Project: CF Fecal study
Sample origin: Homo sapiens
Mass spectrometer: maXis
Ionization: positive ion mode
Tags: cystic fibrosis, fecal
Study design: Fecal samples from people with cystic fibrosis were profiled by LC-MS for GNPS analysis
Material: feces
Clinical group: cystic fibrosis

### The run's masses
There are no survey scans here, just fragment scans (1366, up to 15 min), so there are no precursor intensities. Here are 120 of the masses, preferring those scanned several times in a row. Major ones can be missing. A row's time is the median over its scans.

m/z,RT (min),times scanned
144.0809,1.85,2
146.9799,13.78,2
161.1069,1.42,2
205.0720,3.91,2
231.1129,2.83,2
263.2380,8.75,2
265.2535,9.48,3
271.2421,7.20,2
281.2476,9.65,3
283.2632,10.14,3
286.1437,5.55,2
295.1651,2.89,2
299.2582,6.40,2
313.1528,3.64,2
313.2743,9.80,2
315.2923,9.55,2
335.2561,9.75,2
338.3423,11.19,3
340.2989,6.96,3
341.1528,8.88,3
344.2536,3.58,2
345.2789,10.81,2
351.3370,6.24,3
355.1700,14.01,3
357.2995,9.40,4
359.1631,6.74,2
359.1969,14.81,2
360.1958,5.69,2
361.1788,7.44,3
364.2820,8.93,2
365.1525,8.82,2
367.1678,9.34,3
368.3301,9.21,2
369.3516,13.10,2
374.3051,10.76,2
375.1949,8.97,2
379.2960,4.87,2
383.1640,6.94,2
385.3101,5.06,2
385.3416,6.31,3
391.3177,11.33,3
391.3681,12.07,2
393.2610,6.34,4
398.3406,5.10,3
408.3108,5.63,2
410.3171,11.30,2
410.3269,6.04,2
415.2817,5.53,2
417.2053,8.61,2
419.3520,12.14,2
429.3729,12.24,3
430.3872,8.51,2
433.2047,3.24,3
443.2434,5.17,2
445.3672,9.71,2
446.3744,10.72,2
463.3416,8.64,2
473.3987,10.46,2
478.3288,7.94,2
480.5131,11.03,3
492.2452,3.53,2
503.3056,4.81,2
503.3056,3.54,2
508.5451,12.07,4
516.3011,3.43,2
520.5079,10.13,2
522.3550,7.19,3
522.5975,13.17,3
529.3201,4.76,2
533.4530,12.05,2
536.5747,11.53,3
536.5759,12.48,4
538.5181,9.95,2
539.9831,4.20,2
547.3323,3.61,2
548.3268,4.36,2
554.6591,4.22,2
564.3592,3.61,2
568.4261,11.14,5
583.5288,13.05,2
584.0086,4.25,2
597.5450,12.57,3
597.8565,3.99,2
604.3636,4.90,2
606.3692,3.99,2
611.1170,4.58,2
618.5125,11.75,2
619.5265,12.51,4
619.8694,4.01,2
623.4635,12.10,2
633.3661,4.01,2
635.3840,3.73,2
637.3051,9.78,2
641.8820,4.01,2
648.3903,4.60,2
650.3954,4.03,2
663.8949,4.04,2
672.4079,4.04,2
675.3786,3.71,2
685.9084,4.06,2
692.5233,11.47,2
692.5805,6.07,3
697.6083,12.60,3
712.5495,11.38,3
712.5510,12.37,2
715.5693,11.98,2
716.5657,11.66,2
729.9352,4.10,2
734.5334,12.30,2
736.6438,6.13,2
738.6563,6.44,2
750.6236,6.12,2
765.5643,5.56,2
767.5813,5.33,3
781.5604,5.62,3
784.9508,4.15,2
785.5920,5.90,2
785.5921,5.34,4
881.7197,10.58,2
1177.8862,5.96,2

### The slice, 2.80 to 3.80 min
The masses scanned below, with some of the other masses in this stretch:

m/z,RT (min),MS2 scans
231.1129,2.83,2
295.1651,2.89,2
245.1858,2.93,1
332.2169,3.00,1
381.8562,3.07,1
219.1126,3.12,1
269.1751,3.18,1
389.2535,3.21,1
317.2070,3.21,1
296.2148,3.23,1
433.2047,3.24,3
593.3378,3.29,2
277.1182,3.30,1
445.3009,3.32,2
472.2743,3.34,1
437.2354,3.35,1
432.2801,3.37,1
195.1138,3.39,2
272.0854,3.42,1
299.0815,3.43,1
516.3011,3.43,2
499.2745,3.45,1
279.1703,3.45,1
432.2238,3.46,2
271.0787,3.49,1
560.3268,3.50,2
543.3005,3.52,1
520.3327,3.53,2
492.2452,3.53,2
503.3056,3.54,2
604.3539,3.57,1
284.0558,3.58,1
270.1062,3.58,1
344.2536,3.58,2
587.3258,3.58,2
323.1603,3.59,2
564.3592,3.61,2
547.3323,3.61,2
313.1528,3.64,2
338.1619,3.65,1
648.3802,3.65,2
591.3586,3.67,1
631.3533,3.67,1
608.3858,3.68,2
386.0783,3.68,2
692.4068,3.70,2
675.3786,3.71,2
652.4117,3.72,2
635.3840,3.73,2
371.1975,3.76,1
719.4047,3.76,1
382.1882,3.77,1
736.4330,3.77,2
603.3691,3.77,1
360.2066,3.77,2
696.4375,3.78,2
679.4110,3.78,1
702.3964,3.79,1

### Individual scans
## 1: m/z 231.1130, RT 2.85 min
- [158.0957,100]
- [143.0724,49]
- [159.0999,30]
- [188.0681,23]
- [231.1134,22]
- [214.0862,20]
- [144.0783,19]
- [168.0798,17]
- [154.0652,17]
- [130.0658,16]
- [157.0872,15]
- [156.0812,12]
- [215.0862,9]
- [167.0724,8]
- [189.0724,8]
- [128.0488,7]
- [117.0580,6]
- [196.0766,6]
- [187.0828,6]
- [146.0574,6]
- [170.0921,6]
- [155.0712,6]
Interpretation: Likely Tetrahydroharman-3-carboxylic acid, CC1NC(C(=O)O)Cc2c1[nH]c1ccccc21 (C13H14N2O2, [M+H]+). Estimated probability 0.72. Likely class: Harmala alkaloids.
Fragment ions:
128.0488 C9H6N+
130.0658 C9H8N+ indolylmethyl (quinolinium)
143.0724 C10H9N+•
154.0652 C11H8N+
156.0812 C11H10N+
158.0957 C11H12N+
168.0798 C12H10N+
196.0766 C13H10NO+
214.0862 C13H12NO2+
231.1134 C13H15N2O2+ (precursor)
Candidates for C13H14N2O2 [M+H]+, with the chance of each:
72% Tetrahydroharman-3-carboxylic acid, CC1NC(C(=O)O)Cc2c1[nH]c1ccccc21
4% CC1c2c([nH]c3ccccc23)CNC1C(=O)O
24% not listed

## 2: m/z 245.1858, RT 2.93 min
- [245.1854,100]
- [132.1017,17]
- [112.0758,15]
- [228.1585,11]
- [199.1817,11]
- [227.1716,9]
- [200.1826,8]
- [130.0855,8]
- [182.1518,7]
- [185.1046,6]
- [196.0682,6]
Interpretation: Likely formula C12H24N2O3 ([M+H]+, ion C12H25N2O3+). Estimated probability 0.78. Likely class: Carboxylic acids and derivatives.
Fragment ions:
112.0758 C6H10NO+
130.0855 C6H12NO2+
132.1017 C6H14NO2+
228.1585 C12H22NO3+
245.1854 C12H25N2O3+ (precursor)
Candidates for C12H24N2O3 [M+H]+, with the chance of each:
16% 2-amino-6-(hexanoylamino)hexanoic acid, CCCCCC(=O)NCCCCC(N)C(=O)O
84% not listed

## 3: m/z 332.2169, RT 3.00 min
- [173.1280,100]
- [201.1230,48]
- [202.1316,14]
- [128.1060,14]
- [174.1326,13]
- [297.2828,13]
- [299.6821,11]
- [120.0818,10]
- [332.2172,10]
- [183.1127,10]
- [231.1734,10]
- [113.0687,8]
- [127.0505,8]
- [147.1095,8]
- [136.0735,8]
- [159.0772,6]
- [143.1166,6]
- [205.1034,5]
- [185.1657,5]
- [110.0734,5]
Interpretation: Likely formula C15H29N3O5 ([M+H]+, ion C15H30N3O5+). Estimated probability 0.91. Likely class: Carboxylic acids and derivatives.
Fragment ions:
127.0505 C5H7N2O2+
128.1060 C7H14NO+
159.0772 C6H11N2O3+
173.1280 C8H17N2O2+
183.1127 C9H15N2O2+
185.1657 C10H21N2O+
201.1230 C9H17N2O3+
332.2172 C15H30N3O5+ (precursor)
Candidates for C15H29N3O5 [M+H]+, with the chance of each:
23% Ser-Leu-Leu, CC(C)CC(NC(=O)C(CC(C)C)NC(=O)C(N)CO)C(=O)O
9% Ser-Leu-Ile, CCC(C)C(NC(=O)C(CC(C)C)NC(=O)C(N)CO)C(=O)O
7% Ser-Ile-Leu, CCC(C)C(NC(=O)C(N)CO)C(=O)NC(CC(C)C)C(=O)O
5% Ser-Ile-Ile, CCC(C)C(NC(=O)C(NC(=O)C(N)CO)C(C)CC)C(=O)O
56% not listed

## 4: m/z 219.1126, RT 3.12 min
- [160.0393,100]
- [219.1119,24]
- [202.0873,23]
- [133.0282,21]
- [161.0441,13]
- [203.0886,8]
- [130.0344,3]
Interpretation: Likely formula C12H14N2O2 ([M+H]+, ion C12H15N2O2+). Estimated probability 0.73.
Fragment ions:
133.0282 C8H5O2+
160.0393 C9H6NO2+
202.0873 C12H12NO2+
219.1119 C12H15N2O2+ (precursor)

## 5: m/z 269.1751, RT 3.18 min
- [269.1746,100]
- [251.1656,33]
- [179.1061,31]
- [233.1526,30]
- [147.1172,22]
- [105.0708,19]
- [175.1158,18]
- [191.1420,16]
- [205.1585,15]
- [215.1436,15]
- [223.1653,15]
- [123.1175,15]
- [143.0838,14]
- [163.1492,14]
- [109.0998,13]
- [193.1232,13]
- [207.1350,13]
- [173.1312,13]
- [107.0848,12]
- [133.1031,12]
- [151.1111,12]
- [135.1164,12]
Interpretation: Losses from the precursor: 2 H2O to 233.1526, 3 H2O to 215.1436, CH2O2 + H2O to 205.1585, C6H10O4 to 123.1175. Small ions: 147.1172 C11H15+, 135.1164 C10H15+, 123.1175 C9H15+, 107.0848 C8H11+.

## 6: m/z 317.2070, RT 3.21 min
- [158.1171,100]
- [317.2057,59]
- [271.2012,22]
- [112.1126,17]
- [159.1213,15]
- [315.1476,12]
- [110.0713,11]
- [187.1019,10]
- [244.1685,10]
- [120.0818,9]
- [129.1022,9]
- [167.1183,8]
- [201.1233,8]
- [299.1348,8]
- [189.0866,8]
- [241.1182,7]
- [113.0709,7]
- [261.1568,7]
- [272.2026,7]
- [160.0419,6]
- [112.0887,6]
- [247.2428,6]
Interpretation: Likely formula C15H28N2O5 ([M+H]+, ion C15H29N2O5+). Estimated probability 0.78. Likely class: Carboxylic acids and derivatives.
Fragment ions:
112.1126 C7H14N+
113.0709 C5H9N2O+
129.1022 C6H13N2O+
158.1171 C8H16NO2+
167.1183 C9H15N2O+
189.0866 C7H13N2O4+
201.1233 C9H17N2O3+
271.2012 C14H27N2O3+
317.2057 C15H29N2O5+ (precursor)

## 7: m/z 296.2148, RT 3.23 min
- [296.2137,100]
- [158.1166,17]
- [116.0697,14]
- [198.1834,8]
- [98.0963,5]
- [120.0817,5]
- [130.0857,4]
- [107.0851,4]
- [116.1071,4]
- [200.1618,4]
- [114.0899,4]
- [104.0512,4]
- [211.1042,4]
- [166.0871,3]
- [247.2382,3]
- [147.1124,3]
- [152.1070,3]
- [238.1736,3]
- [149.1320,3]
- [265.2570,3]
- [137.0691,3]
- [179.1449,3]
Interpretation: Small ions: 149.1320 C11H17+, 107.0851 C8H11+, 98.0963 C6H12N+.

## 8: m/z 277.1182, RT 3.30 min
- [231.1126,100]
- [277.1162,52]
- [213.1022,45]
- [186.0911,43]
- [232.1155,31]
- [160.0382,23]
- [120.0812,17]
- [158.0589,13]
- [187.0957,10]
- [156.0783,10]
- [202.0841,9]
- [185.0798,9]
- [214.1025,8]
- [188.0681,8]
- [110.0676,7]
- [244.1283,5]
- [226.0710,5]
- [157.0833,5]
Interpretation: Likely formula C14H16N2O4 ([M+H]+, ion C14H17N2O4+). Estimated probability 0.82.
Fragment ions:
120.0812 C8H10N+
158.0589 C10H8NO+
160.0382 C9H6NO2+
185.0798 C9H13O4+
186.0911 C12H12NO+
213.1022 C13H13N2O+
231.1126 C13H15N2O2+
277.1162 C14H17N2O4+ (precursor)

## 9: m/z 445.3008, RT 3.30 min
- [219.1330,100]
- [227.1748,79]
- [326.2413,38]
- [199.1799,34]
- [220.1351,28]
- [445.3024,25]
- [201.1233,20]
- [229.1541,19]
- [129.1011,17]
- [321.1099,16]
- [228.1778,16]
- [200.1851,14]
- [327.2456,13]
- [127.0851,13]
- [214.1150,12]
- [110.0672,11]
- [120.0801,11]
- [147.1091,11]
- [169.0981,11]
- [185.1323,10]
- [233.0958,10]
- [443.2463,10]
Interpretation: Likely formula C21H40N4O6 ([M+H]+, ion C21H41N4O6+). Estimated probability 0.92.
Fragment ions:
120.0801 C8H10N+
185.1323 C14H17+
199.1799 C11H23N2O+
201.1233 C9H17N2O3+
219.1330 C9H19N2O4+
227.1748 C12H23N2O2+
229.1541 C11H21N2O3+
233.0958 C17H13O+
445.3024 C21H41N4O6+ (precursor)
Candidates for C21H40N4O6 [M+H]+, with the chance of each:
9% CCC(C)C(NC(=O)C(N)CC(C)C)C(=O)NC(C(=O)NC(C(=O)O)C(C)O)C(C)C (in silico)
3% CCC(C)C(N)C(=O)NC(CC(C)C)C(=O)NC(C(=O)NC(C(=O)O)C(C)O)C(C)C (in silico)
3% CCC(C)C(N)C(=O)NC(C(=O)NC(C(=O)NC(C(=O)O)C(C)O)C(C)C)C(C)CC (in silico)
85% not listed

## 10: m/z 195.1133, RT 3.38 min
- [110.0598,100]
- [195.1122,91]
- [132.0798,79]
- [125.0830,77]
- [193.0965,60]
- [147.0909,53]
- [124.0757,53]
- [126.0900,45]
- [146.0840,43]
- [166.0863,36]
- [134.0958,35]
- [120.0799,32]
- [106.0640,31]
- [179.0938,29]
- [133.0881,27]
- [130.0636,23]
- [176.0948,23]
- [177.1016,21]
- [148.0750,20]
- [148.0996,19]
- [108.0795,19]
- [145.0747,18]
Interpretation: Formula C10H14N2O2 ([M+H]+), rings plus double bonds: 5. No structure assigned.
Fragment ions:
110.0598 C6H8NO+
120.0799 C8H10N+
124.0757 C7H10NO+
132.0798 C9H10N+
134.0958 C9H12N+
146.0840 C9H10N2+•
147.0909 C9H11N2+
148.0750 C9H10NO+
148.0996 C9H12N2+•
166.0863 C9H12NO2+
176.0948 C10H12N2O+•
177.1016 C10H13N2O+
179.0938 C10H13NO2+•
195.1122 C10H15N2O2+ (precursor)

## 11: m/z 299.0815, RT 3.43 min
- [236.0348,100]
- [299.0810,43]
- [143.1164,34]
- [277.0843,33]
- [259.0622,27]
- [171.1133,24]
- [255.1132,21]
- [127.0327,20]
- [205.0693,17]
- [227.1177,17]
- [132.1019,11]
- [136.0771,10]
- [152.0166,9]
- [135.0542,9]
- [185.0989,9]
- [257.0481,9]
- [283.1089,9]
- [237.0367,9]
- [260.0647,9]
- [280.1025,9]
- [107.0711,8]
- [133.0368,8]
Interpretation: Small ions: 107.0711 C4H11O3+.

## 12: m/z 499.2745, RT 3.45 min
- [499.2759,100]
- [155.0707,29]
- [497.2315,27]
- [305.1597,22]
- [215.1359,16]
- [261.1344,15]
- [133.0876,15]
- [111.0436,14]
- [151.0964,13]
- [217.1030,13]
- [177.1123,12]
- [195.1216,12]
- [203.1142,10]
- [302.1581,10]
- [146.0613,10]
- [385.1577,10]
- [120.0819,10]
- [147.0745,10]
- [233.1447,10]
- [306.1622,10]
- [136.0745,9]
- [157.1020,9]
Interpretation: Small ions: 157.1020 C12H13+, 155.0707 C8H11O3+.

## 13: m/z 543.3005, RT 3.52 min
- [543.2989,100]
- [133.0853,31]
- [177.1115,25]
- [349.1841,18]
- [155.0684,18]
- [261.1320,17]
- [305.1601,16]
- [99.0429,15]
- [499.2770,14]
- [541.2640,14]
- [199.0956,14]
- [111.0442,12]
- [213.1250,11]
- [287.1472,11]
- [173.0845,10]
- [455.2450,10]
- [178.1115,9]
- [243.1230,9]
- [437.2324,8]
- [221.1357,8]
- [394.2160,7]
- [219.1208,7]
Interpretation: Small ions: 111.0442 C6H7O2+.

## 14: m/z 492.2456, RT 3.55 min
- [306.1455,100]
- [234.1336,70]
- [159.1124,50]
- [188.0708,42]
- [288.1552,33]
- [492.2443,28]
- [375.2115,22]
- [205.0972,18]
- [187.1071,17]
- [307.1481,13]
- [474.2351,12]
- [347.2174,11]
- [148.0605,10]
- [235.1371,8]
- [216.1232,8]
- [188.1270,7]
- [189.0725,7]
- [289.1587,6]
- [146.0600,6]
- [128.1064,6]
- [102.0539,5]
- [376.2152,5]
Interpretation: Likely formula C23H33N5O7 ([M+H]+, ion C23H34N5O7+). Estimated probability 0.99.
Fragment ions:
128.1064 C7H14NO+
146.0600 C9H8NO+
148.0605 C5H10NO4+
159.1124 C7H15N2O2+
187.1071 C8H15N2O3+
188.0708 C11H10NO2+
188.1270 C9H18NO3+
205.0972 C11H13N2O2+
288.1552 C12H22N3O5+
306.1455 C15H20N3O4+
375.2115 C17H31N2O7+
474.2351 C23H32N5O6+
492.2443 C23H34N5O7+ (precursor)
Candidates for C23H33N5O7 [M+H]+, with the chance of each:
13% CC(C)C(NC(=O)C(N)CO)C(=O)NC(C(=O)NC(Cc1c[nH]c2ccccc12)C(=O)O)C(C)O (in silico)
4% CC(C)C(NC(=O)C(N)CO)C(=O)NC(CCO)C(=O)NC(Cc1c[nH]c2ccccc12)C(=O)O (in silico)
83% not listed

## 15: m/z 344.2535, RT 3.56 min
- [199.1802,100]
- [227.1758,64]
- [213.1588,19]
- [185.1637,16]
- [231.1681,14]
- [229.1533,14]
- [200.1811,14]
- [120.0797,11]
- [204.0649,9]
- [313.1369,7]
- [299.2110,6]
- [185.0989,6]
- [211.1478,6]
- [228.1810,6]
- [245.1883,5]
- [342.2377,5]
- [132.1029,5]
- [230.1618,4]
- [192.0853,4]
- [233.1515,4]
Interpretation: Likely formula C17H33N3O4 ([M+H]+, ion C17H34N3O4+). Estimated probability 0.95.
Fragment ions:
120.0797 C8H10N+
185.1637 C10H21N2O+
199.1802 C11H23N2O+
211.1478 C16H19+
213.1588 C11H21N2O2+
227.1758 C12H23N2O2+
229.1533 C11H21N2O3+
Candidates for C17H33N3O4 [M+H]+, with the chance of each:
5% Leu-Leu-Val, CC(C)CC(N)C(=O)NC(CC(C)C)C(=O)NC(C(=O)O)C(C)C
5% Ile-Ile-Val, CCC(C)C(N)C(=O)NC(C(=O)NC(C(=O)O)C(C)C)C(C)CC
4% Ile-Leu-Val, CCC(C)C(N)C(=O)NC(CC(C)C)C(=O)NC(C(=O)O)C(C)C
3% Leu-Ile-Val, CCC(C)C(NC(=O)C(N)CC(C)C)C(=O)NC(C(=O)O)C(C)C
83% not listed

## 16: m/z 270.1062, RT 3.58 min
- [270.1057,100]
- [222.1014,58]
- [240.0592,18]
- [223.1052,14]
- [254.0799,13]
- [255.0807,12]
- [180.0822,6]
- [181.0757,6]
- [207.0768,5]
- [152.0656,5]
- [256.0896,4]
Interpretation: Tentative composition C15H16N3S+. Estimated probability 0.86.
Fragment ions:
181.0757 C12H9N2+
222.1014 C14H12N3+
240.0592 C13H10N3S+
255.0807 C14H13N3S+•
256.0896 C14H14N3S+
270.1057 C15H16N3S+ (precursor)

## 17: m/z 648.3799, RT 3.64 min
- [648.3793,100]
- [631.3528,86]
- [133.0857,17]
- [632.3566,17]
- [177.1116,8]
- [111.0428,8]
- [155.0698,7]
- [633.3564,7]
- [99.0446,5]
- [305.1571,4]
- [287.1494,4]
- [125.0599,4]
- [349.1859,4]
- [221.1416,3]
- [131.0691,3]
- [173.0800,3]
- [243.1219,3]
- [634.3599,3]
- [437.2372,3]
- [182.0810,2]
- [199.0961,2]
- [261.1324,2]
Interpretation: Likely formula C28H54O15 ([M+NH4]+, ion C28H58NO15+). Estimated probability 0.92.
Fragment ions:
99.0446 C5H7O2+
125.0599 C7H9O2+
133.0857 C6H13O3+
155.0698 C8H11O3+
177.1116 C8H17O4+
287.1494 C14H23O6+
349.1859 C16H29O8+
631.3528 C28H55O15+
648.3793 C28H58NO15+ (precursor)
Candidates for C28H54O15 [M+NH4]+, with the chance of each:
8% OCCOCCOCCOCCOCCOCCOC1COC2C(OCCOCCOCCOCCOCCO)COC12 (in silico)
5% O=C(O)CCCCC(=O)OCCOCCOCCOCCOCCOCCOCCOCCOCCOCCOCCO
87% not listed

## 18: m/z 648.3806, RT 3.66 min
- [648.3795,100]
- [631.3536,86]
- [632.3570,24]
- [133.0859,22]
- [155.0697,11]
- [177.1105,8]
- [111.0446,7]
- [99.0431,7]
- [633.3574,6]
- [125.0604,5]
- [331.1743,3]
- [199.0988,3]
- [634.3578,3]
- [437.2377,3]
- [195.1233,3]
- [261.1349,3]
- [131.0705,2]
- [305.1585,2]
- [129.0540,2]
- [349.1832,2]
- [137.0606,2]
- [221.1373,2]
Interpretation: Likely formula C28H54O15 ([M+NH4]+, ion C28H58NO15+). Estimated probability 0.92.
Fragment ions:
99.0431 C5H7O2+
111.0446 C6H7O2+
125.0604 C7H9O2+
133.0859 C6H13O3+
155.0697 C8H11O3+
631.3536 C28H55O15+
648.3795 C28H58NO15+ (precursor)
Candidates for C28H54O15 [M+NH4]+, with the chance of each:
8% OCCOCCOCCOCCOCCOCCOC1COC2C(OCCOCCOCCOCCOCCO)COC12 (in silico)
5% O=C(O)CCCCC(=O)OCCOCCOCCOCCOCCOCCOCCOCCOCCOCCOCCO
87% not listed

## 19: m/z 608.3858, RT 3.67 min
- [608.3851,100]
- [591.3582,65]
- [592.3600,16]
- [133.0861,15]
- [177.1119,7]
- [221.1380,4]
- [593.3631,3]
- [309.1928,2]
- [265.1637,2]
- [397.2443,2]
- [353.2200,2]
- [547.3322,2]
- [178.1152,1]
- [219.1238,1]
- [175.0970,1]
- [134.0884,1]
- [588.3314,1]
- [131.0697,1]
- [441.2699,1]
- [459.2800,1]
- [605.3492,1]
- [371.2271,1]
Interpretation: Likely HO-PEG13-OH, OCCOCCOCCOCCOCCOCCOCCOCCOCCOCCOCCOCCOCCO (C26H54O14, [M+NH4]+). Estimated probability 0.75.
Fragment ions:
133.0861 C6H13O3+
177.1119 C8H17O4+
221.1380 C10H21O5+
591.3582 C26H55O14+
608.3851 C26H58NO14+ (precursor)
Candidates for C26H54O14 [M+NH4]+, with the chance of each:
75% HO-PEG13-OH, OCCOCCOCCOCCOCCOCCOCCOCCOCCOCCOCCOCCOCCO
25% not listed

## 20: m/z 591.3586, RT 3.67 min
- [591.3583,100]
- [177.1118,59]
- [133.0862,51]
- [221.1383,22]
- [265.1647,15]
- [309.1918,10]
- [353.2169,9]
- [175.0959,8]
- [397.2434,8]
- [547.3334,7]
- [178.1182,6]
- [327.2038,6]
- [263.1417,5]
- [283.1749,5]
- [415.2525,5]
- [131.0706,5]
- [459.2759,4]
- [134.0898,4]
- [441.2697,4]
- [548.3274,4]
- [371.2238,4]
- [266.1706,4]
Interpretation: Comes out with scan 19, and the two masses fit one molecule, C26H54O14, as [M+NH4]+ there and [M+H]+ here. The ion is then C26H55O14+.
Fragment ions:
131.0706 C6H11O3+
133.0862 C6H13O3+
175.0959 C8H15O4+
177.1118 C8H17O4+
221.1383 C10H21O5+
263.1417 C19H19O+
265.1647 C12H25O6+
283.1749 C12H27O7+
309.1918 C14H29O7+
353.2169 C16H33O8+
397.2434 C18H37O9+
415.2525 C18H39O10+
441.2697 C20H41O10+
547.3334 C24H51O13+
591.3583 C26H55O14+ (precursor)

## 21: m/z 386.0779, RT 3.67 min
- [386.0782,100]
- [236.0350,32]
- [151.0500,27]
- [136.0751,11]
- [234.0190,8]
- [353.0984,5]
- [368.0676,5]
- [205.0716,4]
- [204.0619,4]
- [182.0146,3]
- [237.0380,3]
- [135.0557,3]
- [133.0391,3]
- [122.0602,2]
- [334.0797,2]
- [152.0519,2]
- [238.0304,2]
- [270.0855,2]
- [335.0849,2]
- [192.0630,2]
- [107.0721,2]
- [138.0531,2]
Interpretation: Likely formula C16H14F3N3O3S ([M+H]+, ion C16H15F3N3O3S+). Estimated probability 0.97. Likely class: Benzimidazoles.
Fragment ions:
133.0391 C7H5N2O+
136.0751 C8H10NO+
138.0531 C5H7F3N+
151.0500 C7H7N2O2+
192.0630 C8H9F3NO+
205.0716 C9H10F3NO+•
353.0984 C16H14F3N3O3+•
368.0676 C16H13F3N3O2S+
386.0782 C16H15F3N3O3S+ (precursor)
Candidates for C16H14F3N3O3S [M+H]+, with the chance of each:
15% Cc1c(OCC(F)(F)F)ccnc1CS(=O)c1nc2ccc(O)cc2[nH]1
8% Cc1c(OCC(F)(F)F)ccnc1CSc1nc2c(O)cc(O)cc2[nH]1 (in silico)
77% not listed

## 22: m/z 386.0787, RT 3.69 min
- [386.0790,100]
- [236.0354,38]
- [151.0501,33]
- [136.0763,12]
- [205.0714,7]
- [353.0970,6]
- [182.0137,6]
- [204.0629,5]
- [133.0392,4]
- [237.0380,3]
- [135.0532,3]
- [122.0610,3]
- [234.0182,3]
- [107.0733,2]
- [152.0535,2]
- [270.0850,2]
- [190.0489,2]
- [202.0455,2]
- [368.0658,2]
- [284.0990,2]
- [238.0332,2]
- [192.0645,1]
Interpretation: Likely formula C16H14F3N3O3S ([M+H]+, ion C16H15F3N3O3S+). Estimated probability 0.98. Likely class: Benzimidazoles.
Fragment ions:
122.0610 C4H9FNO2+
133.0392 C7H5N2O+
151.0501 C7H7N2O2+
205.0714 C9H10F3NO+•
236.0354 C9H9F3NOS+
353.0970 C16H14F3N3O3+•
368.0658 C16H13F3N3O2S+
386.0790 C16H15F3N3O3S+ (precursor)
Candidates for C16H14F3N3O3S [M+H]+, with the chance of each:
15% Cc1c(OCC(F)(F)F)ccnc1CS(=O)c1nc2ccc(O)cc2[nH]1
8% Cc1c(OCC(F)(F)F)ccnc1CSc1nc2c(O)cc(O)cc2[nH]1 (in silico)
77% not listed

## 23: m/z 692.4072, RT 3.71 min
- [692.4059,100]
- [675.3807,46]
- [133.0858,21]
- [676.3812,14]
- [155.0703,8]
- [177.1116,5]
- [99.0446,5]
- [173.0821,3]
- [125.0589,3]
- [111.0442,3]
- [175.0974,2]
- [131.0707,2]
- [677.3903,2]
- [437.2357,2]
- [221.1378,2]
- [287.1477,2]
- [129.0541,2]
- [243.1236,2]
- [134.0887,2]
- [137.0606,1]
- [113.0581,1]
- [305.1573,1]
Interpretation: Likely formula C30H58O16 ([M+NH4]+, ion C30H62NO16+). Estimated probability 0.91.
Fragment ions:
99.0446 C5H7O2+
111.0442 C6H7O2+
125.0589 C7H9O2+
131.0707 C6H11O3+
133.0858 C6H13O3+
155.0703 C8H11O3+
175.0974 C8H15O4+
177.1116 C8H17O4+
675.3807 C30H59O16+
692.4059 C30H62NO16+ (precursor)
Candidates for C30H58O16 [M+NH4]+, with the chance of each:
8% OCCOCCOCCOCCOCCOCCOC1COC2C(OCCOCCOCCOCCOCCOCCO)COC12 (in silico)
4% O=C(O)CCCCC(=O)OCCOCCOCCOCCOCCOCCOCCOCCOCCOCCOCCOCCO
3% O=C(CCCCC(=O)OCCOCCOCCOCCOCCOCCO)OCCOCCOCCOCCOCCOCCO (in silico)
85% not listed

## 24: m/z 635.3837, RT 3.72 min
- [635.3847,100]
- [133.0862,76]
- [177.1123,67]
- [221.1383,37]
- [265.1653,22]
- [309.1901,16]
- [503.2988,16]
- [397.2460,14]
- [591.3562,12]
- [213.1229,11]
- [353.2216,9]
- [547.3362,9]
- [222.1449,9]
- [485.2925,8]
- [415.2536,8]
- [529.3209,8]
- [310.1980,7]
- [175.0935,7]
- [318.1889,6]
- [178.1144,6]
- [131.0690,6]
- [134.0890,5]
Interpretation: Likely HO-PEG14-OH, OCCOCCOCCOCCOCCOCCOCCOCCOCCOCCOCCOCCOCCOCCO (C28H58O15, [M+H]+). Estimated probability 0.85. Likely class: Organooxygen compounds.
Fragment ions:
133.0862 C6H13O3+
177.1123 C8H17O4+
221.1383 C10H21O5+
265.1653 C12H25O6+
309.1901 C14H29O7+
415.2536 C18H39O10+
485.2925 C22H45O11+
529.3209 C24H49O12+
591.3562 C26H55O14+
635.3847 C28H59O15+ (precursor)
Candidates for C28H58O15 [M+H]+, with the chance of each:
85% HO-PEG14-OH, OCCOCCOCCOCCOCCOCCOCCOCCOCCOCCOCCOCCOCCOCCO
15% not listed

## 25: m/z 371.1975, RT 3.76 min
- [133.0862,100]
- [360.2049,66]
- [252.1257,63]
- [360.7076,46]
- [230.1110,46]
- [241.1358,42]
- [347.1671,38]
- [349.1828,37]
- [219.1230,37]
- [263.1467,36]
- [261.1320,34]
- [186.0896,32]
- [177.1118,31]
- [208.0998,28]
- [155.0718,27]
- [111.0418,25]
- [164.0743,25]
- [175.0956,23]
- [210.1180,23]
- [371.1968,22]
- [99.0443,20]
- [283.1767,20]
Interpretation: Small ions: 133.0862 C6H13O3+, 99.0443 C5H7O2+.

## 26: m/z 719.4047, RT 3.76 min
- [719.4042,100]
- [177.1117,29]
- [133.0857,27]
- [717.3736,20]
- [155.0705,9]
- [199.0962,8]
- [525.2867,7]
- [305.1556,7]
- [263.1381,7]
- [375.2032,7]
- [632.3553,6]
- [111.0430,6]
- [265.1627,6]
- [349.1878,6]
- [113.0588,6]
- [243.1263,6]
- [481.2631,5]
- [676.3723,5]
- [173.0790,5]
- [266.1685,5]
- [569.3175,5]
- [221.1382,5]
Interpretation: Small ions: 155.0705 C8H11O3+.

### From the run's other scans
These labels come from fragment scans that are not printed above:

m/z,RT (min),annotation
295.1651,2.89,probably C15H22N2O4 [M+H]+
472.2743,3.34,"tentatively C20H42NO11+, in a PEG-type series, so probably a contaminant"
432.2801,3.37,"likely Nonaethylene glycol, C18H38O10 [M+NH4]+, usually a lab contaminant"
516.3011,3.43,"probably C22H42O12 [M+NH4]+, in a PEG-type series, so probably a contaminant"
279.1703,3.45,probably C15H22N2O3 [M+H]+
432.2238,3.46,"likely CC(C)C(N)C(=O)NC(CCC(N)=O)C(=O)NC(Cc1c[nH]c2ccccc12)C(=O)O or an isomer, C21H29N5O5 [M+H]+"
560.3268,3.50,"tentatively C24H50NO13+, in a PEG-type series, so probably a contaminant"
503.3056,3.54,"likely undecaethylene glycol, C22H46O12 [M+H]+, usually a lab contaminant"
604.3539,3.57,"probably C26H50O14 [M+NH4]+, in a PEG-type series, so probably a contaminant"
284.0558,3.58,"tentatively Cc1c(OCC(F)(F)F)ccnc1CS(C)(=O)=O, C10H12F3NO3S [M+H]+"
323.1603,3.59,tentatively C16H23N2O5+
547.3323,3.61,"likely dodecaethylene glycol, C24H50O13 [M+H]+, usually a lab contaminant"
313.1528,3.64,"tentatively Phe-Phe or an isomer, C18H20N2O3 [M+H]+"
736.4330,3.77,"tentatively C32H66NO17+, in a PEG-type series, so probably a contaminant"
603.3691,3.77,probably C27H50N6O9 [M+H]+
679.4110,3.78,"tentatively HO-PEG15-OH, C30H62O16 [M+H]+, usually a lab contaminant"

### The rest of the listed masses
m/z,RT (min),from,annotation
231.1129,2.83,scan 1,"likely Tetrahydroharman-3-carboxylic acid, C13H14N2O2 [M+H]+"
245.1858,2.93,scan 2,probably C12H24N2O3 [M+H]+
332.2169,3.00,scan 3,probably C15H29N3O5 [M+H]+
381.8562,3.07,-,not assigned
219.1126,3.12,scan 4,probably C12H14N2O2 [M+H]+
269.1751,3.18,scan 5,not assigned
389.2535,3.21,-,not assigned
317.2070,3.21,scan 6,probably C15H28N2O5 [M+H]+
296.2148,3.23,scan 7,not assigned
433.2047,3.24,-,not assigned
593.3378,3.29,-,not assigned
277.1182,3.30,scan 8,probably C14H16N2O4 [M+H]+
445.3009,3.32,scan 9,probably C21H40N4O6 [M+H]+
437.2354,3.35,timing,"probably [M+Na]+ of the molecule that gives 432.2801 (likely Nonaethylene glycol), usually a lab contaminant"
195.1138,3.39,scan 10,probably C10H14N2O2 [M+H]+
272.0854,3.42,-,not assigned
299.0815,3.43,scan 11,not assigned
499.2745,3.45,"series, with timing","probably [M+H]+ of the molecule that gives 516.3011 (C22H42O12), in a PEG-type series, so probably a contaminant"
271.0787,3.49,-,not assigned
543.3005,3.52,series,"probably a PEG-type polymer or detergent, one of a series with steps of C2H4O"
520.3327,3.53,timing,"probably [M+NH4]+ of the molecule that gives 503.3056 (likely undecaethylene glycol), usually a lab contaminant"
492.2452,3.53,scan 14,probably C23H33N5O7 [M+H]+
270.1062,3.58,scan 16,tentatively C15H16N3S+
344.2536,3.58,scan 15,probably C17H33N3O4 [M+H]+
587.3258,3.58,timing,"probably [M+H]+ of the molecule that gives 604.3539 (C26H50O14), in a PEG-type series, so probably a contaminant"
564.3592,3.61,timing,"probably [M+NH4]+ of the molecule that gives 547.3323 (likely dodecaethylene glycol), usually a lab contaminant"
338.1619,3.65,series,"probably a PEG-type polymer or detergent, one of a series with steps of C2H4O"
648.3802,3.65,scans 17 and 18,"probably C28H54O15 [M+NH4]+, in a PEG-type series, so probably a contaminant"
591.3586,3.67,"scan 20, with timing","probably [M+H]+ of the molecule that gives 608.3858 (likely HO-PEG13-OH), usually a lab contaminant"
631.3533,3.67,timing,"probably [M+H]+ of the molecule that gives 648.3802 (C28H54O15), in a PEG-type series, so probably a contaminant"
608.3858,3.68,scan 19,"likely HO-PEG13-OH, C26H54O14 [M+NH4]+, usually a lab contaminant"
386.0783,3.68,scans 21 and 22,probably C16H14F3N3O3S [M+H]+
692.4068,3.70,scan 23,"probably C30H58O16 [M+NH4]+, in a PEG-type series, so probably a contaminant"
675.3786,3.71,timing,"probably [M+H]+ of the molecule that gives 692.4068 (C30H58O16), in a PEG-type series, so probably a contaminant"
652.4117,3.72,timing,"probably [M+NH4]+ of the molecule that gives 635.3840 (likely HO-PEG14-OH), usually a lab contaminant"
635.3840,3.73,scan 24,"likely HO-PEG14-OH, C28H58O15 [M+H]+, usually a lab contaminant"
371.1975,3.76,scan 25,not assigned
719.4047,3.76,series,"probably a PEG-type polymer or detergent, one of a series with steps of C2H4O"
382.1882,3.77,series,"probably a PEG-type polymer or detergent, one of a series with steps of C2H4O"
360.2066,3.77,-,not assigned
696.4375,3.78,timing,"probably [M+NH4]+ of the molecule that gives 679.4110 (tentatively HO-PEG15-OH), usually a lab contaminant"
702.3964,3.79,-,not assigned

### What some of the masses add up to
- At 3.37 min, 2 masses probably come from one molecule, likely Nonaethylene glycol (C18H38O10), usually a lab contaminant: 432.2801 [M+NH4]+ and 437.2354 [M+Na]+.
- At 3.43 min, 2 masses probably come from one molecule, C22H42O12, in a PEG-type series, so probably a contaminant: 516.3011 [M+NH4]+ and 499.2745 [M+H]+.
- At 3.54 min, 2 masses probably come from one molecule, likely undecaethylene glycol (C22H46O12), usually a lab contaminant: 503.3056 [M+H]+ and 520.3327 [M+NH4]+.
- At 3.57 min, 2 masses probably come from one molecule, C26H50O14, in a PEG-type series, so probably a contaminant: 604.3539 [M+NH4]+ and 587.3258 [M+H]+.
- At 3.61 min, 2 masses probably come from one molecule, likely dodecaethylene glycol (C24H50O13), usually a lab contaminant: 547.3323 [M+H]+ and 564.3592 [M+NH4]+.
- At 3.65 min, 2 masses probably come from one molecule, C28H54O15, in a PEG-type series, so probably a contaminant: 648.3802 [M+NH4]+ and 631.3533 [M+H]+.
- At 3.68 min, 2 masses probably come from one molecule, likely HO-PEG13-OH (C26H54O14), usually a lab contaminant: 608.3858 [M+NH4]+ and 591.3586 [M+H]+.
- At 3.70 min, 2 masses probably come from one molecule, C30H58O16, in a PEG-type series, so probably a contaminant: 692.4068 [M+NH4]+ and 675.3786 [M+H]+.
- At 3.73 min, 2 masses probably come from one molecule, likely HO-PEG14-OH (C28H58O15), usually a lab contaminant: 635.3840 [M+H]+ and 652.4117 [M+NH4]+.
- At 3.78 min, 2 masses probably come from one molecule, tentatively HO-PEG15-OH (C30H62O16), usually a lab contaminant: 679.4110 [M+H]+ and 696.4375 [M+NH4]+.